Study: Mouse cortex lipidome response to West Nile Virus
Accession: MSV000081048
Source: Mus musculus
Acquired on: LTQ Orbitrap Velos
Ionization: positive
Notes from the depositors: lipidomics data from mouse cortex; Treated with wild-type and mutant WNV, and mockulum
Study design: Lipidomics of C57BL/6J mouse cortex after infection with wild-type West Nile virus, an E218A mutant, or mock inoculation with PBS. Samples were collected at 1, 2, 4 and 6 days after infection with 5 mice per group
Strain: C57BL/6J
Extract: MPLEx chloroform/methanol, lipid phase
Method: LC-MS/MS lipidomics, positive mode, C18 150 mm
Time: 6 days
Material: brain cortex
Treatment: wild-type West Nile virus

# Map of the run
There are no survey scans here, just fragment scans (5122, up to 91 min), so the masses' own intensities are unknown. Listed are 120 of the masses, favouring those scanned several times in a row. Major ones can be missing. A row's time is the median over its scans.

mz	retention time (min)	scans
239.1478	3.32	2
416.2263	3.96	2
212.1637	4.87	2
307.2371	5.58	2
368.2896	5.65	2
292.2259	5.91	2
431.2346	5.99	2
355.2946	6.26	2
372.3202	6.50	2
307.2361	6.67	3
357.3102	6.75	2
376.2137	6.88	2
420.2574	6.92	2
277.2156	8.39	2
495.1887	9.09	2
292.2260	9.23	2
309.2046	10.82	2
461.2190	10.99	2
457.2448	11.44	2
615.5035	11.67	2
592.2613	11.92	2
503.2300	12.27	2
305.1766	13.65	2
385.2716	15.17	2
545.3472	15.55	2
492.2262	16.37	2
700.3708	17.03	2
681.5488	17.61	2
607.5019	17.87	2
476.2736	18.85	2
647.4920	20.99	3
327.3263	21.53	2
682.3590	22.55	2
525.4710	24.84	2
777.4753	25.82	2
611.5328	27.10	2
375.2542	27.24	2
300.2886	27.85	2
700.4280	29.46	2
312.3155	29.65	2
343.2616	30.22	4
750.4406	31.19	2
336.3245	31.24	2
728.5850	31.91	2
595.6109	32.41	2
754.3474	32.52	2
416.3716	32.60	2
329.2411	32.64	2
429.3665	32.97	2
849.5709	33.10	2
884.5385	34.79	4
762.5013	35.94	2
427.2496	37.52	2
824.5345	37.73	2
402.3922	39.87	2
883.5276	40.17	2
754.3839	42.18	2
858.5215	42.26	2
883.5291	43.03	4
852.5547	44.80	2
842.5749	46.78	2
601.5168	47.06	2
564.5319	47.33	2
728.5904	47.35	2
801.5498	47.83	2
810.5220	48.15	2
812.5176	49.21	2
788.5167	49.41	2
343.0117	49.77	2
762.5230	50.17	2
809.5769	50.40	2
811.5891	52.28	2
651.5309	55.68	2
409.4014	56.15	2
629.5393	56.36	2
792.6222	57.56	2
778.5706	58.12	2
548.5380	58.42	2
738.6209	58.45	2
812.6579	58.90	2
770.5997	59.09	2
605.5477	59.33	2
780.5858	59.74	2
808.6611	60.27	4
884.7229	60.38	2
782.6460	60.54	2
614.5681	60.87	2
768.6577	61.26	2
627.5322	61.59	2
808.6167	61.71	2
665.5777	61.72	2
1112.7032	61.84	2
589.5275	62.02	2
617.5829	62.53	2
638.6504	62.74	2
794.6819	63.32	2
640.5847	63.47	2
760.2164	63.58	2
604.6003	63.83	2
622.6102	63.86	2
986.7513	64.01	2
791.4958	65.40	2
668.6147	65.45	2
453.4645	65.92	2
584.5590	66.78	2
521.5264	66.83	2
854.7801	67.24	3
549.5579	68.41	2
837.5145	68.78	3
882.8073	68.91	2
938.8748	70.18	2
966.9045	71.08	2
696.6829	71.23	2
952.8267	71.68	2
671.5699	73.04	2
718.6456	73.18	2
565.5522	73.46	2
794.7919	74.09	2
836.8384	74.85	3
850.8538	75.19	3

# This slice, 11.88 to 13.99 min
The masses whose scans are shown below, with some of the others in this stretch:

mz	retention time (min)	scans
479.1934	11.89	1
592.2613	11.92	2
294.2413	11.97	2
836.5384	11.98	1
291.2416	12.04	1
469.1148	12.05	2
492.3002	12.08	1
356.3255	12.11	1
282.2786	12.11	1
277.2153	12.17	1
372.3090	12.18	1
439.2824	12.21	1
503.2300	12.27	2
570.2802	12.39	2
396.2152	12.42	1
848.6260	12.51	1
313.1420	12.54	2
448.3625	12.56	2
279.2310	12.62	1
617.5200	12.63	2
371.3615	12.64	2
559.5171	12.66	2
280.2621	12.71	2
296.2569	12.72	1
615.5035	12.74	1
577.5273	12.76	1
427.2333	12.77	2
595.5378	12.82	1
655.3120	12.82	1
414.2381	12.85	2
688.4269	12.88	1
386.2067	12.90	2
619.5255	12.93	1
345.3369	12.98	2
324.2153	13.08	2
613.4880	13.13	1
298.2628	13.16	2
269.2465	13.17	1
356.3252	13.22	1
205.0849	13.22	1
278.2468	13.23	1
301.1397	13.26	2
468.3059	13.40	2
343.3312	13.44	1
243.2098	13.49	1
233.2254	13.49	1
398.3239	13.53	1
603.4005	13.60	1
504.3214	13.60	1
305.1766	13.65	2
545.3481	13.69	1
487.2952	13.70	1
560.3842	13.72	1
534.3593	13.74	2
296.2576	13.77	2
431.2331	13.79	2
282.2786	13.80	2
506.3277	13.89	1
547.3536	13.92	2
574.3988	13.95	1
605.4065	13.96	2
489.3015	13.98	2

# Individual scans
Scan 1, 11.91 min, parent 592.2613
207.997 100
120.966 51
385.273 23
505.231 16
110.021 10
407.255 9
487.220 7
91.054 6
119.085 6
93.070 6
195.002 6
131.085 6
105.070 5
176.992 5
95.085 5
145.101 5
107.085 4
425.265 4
Probably LPS 22:6, C28H44NO9P, as [M+Na]+. Estimated probability 0.78.

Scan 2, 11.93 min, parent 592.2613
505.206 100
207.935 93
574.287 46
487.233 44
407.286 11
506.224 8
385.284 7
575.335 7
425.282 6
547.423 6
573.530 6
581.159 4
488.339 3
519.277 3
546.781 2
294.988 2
Composition C28H44NNaO9P+; not identified further. A better scan would help confirm this.

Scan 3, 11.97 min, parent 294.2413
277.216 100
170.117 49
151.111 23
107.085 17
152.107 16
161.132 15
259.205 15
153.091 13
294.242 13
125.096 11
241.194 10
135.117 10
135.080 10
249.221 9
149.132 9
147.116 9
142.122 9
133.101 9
Composition C18H32NO2+; not identified further. Estimated probability 0.98. Likely class: Fatty Acyls.

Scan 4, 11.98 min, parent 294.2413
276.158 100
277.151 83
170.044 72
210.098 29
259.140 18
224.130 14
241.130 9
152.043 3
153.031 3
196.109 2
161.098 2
Composition C18H32NO2+; not identified further. A better scan would help confirm this. Some main peaks are unassigned, so the spectrum may be mixed.

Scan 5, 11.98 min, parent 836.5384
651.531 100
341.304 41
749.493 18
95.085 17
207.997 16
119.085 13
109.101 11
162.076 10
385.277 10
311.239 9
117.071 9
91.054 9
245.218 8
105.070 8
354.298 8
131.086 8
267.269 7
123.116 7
PS 40:6, C46H78NO10P, [M+H]+; phosphatidylserine by its class-specific fragments. Sum composition; the individual chains are not resolved.

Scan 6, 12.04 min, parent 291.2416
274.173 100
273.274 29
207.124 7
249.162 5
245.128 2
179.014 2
Composition C18H31N2O+; not identified further. A better scan would help confirm this. Some main peaks are unassigned, so the spectrum may be mixed.

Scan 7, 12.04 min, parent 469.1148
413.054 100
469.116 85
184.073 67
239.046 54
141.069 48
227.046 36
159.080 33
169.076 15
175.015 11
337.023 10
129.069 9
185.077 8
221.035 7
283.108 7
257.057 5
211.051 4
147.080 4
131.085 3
Neutral losses: C4H8 to 413.054. Low-mass fragments fit 141.069 C11H9+, 129.069 C10H9+. No confident formula. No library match.

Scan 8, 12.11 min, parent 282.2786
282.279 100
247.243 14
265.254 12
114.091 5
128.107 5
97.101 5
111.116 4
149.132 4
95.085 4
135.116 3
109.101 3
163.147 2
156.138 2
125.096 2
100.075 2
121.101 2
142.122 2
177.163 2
Neutral losses: NH3 to 265.254, H2O + NH3 to 247.243. Composition C18H36NO+; not identified further. Estimated probability 0.99. Likely class: Fatty Acyls.

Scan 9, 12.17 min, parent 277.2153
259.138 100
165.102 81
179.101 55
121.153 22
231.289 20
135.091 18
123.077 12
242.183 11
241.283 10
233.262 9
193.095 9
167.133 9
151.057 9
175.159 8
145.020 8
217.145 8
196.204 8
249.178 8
Ion formula probably C18H29O2+. A better scan would help confirm this. Some main peaks are unassigned, so the spectrum may be mixed.

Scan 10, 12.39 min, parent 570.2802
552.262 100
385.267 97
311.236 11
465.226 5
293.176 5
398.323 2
Ion formula probably C28H45NO9P+.

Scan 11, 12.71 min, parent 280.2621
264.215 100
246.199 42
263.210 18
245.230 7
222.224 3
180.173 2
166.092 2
Composition C18H34NO+; not identified further. A better scan would help confirm this. Some main peaks are unassigned, so the spectrum may be mixed.

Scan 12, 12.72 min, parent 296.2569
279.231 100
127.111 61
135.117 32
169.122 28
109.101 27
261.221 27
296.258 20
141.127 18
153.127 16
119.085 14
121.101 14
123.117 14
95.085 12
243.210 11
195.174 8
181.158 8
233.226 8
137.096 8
Composition C18H34NO2+; not identified further. Estimated probability 0.98.

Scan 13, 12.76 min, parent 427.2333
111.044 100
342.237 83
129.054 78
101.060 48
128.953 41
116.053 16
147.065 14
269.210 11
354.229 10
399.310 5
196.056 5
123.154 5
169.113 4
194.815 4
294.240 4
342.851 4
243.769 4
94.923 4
Low-mass fragments fit 129.054 C6H9O3+, 111.044 C6H7O2+, 101.060 C5H9O2+. No confident formula. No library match.

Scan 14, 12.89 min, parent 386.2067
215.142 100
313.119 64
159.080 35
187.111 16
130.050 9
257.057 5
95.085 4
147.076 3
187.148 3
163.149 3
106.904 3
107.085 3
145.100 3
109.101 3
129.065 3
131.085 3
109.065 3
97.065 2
Low-mass fragments fit 130.050 C5H8NO3+. Tentative formulas, best first: C19H33NO5P+ 0.55. The first would be C19H32NO5P as [M+H]+. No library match.

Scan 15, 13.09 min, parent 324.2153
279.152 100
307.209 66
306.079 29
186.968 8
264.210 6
Ion formula probably C18H30NO4+. Some main peaks are unassigned, so the spectrum may be mixed.

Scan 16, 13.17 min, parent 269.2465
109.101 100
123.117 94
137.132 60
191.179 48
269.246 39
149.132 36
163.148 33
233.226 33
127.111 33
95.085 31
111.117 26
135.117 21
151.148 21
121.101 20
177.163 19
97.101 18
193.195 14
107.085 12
Composition C17H33O2+; not identified further. Estimated probability 1.00.

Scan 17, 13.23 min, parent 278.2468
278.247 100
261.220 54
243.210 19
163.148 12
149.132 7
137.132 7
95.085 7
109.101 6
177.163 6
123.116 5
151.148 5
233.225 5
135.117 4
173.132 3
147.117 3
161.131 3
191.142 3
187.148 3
Composition C18H32NO+; not identified further. Estimated probability 0.98.

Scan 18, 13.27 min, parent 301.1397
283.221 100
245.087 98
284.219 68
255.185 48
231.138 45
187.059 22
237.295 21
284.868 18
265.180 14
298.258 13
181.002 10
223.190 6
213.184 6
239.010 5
Ion formula probably C16H22NaO4+. A better scan would help confirm this.

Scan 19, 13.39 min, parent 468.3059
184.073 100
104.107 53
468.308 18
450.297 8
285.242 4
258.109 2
[M+H]+ of LPC 14:0, C22H46NO7P (rule-based lipid annotation).

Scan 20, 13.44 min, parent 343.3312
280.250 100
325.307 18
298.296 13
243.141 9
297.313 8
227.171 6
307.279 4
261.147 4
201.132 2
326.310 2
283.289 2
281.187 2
Tentative formulas, best first: C20H43N2O2+ 0.21. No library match.

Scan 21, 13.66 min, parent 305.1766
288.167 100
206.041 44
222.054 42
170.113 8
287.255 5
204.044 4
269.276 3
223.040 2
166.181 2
Composition C18H26ClN2+; not identified further. A better scan would help confirm this. Some main peaks are unassigned, so the spectrum may be mixed.

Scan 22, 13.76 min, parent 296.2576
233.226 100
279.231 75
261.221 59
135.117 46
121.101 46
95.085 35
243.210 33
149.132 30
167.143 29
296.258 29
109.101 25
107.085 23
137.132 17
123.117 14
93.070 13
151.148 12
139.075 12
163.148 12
Composition C18H34NO2+; not identified further. Estimated probability 1.00.

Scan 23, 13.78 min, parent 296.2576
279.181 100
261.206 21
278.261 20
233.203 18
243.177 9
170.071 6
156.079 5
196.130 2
Composition C18H34NO2+; not identified further. A better scan would help confirm this. Some main peaks are unassigned, so the spectrum may be mixed.

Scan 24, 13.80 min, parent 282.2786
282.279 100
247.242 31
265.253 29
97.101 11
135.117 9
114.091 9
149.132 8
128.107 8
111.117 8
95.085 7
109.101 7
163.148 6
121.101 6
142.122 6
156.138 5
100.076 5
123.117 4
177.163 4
Neutral losses: NH3 to 265.253, H2O + NH3 to 247.242. Tentatively the lipid FA 18:1 amide (C18H35NO, [M+H]+). Estimated probability 0.53.

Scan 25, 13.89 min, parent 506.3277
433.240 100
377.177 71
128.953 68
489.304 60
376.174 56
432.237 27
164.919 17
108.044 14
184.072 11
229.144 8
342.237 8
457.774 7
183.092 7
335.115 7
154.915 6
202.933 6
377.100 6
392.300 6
Neutral losses: NH3 to 489.304. Low-mass fragments fit 108.044 C6H6NO+. No confident formula. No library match.

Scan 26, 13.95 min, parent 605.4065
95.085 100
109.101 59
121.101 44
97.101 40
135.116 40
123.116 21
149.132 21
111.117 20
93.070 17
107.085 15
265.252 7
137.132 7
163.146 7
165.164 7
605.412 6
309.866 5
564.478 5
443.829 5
Low-mass fragments fit 135.116 C10H15+, 121.101 C9H13+, 109.101 C8H13+, 97.101 C7H13+, 95.085 C7H11+. Tentative formulas, best first: C32H61O8S+ 0.24. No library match.

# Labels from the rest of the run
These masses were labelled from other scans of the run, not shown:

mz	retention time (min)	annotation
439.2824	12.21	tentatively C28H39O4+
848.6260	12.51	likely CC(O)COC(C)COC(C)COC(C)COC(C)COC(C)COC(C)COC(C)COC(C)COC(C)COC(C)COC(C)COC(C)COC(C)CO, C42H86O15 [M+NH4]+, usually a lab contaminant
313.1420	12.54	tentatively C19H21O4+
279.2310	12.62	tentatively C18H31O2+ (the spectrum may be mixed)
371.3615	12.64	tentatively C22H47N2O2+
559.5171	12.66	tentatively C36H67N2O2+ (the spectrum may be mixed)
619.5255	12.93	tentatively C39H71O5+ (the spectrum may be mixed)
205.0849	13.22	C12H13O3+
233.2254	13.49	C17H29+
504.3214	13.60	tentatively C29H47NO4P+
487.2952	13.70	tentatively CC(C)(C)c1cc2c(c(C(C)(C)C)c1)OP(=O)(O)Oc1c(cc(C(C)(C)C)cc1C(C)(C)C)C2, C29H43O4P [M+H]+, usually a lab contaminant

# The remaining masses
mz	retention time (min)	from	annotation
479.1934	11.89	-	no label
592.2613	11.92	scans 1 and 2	likely LPS 22:6, C28H44NO9P [M+Na]+
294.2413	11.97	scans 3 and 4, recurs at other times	C18H32NO2+ (perhaps background, or a peak's tail)
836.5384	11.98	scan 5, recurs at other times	PS 40:6, C46H78NO10P [M+H]+ (perhaps background, or a peak's tail)
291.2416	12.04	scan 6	probably C18H31N2O+ (the spectrum may be mixed)
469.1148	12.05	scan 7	no label
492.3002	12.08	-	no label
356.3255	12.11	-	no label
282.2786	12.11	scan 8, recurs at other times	C18H36NO+ (perhaps background, or a peak's tail)
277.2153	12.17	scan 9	tentatively C18H29O2+ (the spectrum may be mixed)
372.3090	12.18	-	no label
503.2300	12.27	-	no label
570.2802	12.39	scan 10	tentatively C28H45NO9P+
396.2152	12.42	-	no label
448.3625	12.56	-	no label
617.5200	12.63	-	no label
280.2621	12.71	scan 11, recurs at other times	probably C18H34NO+ (the spectrum may be mixed) (perhaps background, or a peak's tail)
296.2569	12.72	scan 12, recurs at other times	C18H34NO2+ (perhaps background, or a peak's tail)
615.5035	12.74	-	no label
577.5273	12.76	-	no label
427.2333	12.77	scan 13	no label
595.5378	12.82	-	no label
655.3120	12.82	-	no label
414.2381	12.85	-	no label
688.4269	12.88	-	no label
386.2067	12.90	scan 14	no label
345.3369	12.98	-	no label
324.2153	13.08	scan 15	tentatively C18H30NO4+ (the spectrum may be mixed)
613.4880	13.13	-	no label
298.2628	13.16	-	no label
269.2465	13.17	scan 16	C17H33O2+
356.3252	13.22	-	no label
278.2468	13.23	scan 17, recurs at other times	C18H32NO+ (perhaps background, or a peak's tail)
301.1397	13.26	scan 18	tentatively C16H22NaO4+
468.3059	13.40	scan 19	LPC 14:0, C22H46NO7P [M+H]+
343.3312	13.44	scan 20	no label
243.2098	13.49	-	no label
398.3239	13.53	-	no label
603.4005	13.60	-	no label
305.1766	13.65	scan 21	probably C18H26ClN2+ (the spectrum may be mixed)
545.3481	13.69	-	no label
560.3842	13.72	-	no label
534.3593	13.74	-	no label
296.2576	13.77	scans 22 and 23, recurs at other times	C18H34NO2+ (perhaps background, or a peak's tail)
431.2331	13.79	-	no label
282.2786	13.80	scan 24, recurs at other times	tentatively FA 18:1 amide, C18H35NO [M+H]+, usually a lab contaminant (perhaps background, or a peak's tail)
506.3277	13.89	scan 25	no label
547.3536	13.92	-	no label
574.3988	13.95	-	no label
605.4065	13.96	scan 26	no label
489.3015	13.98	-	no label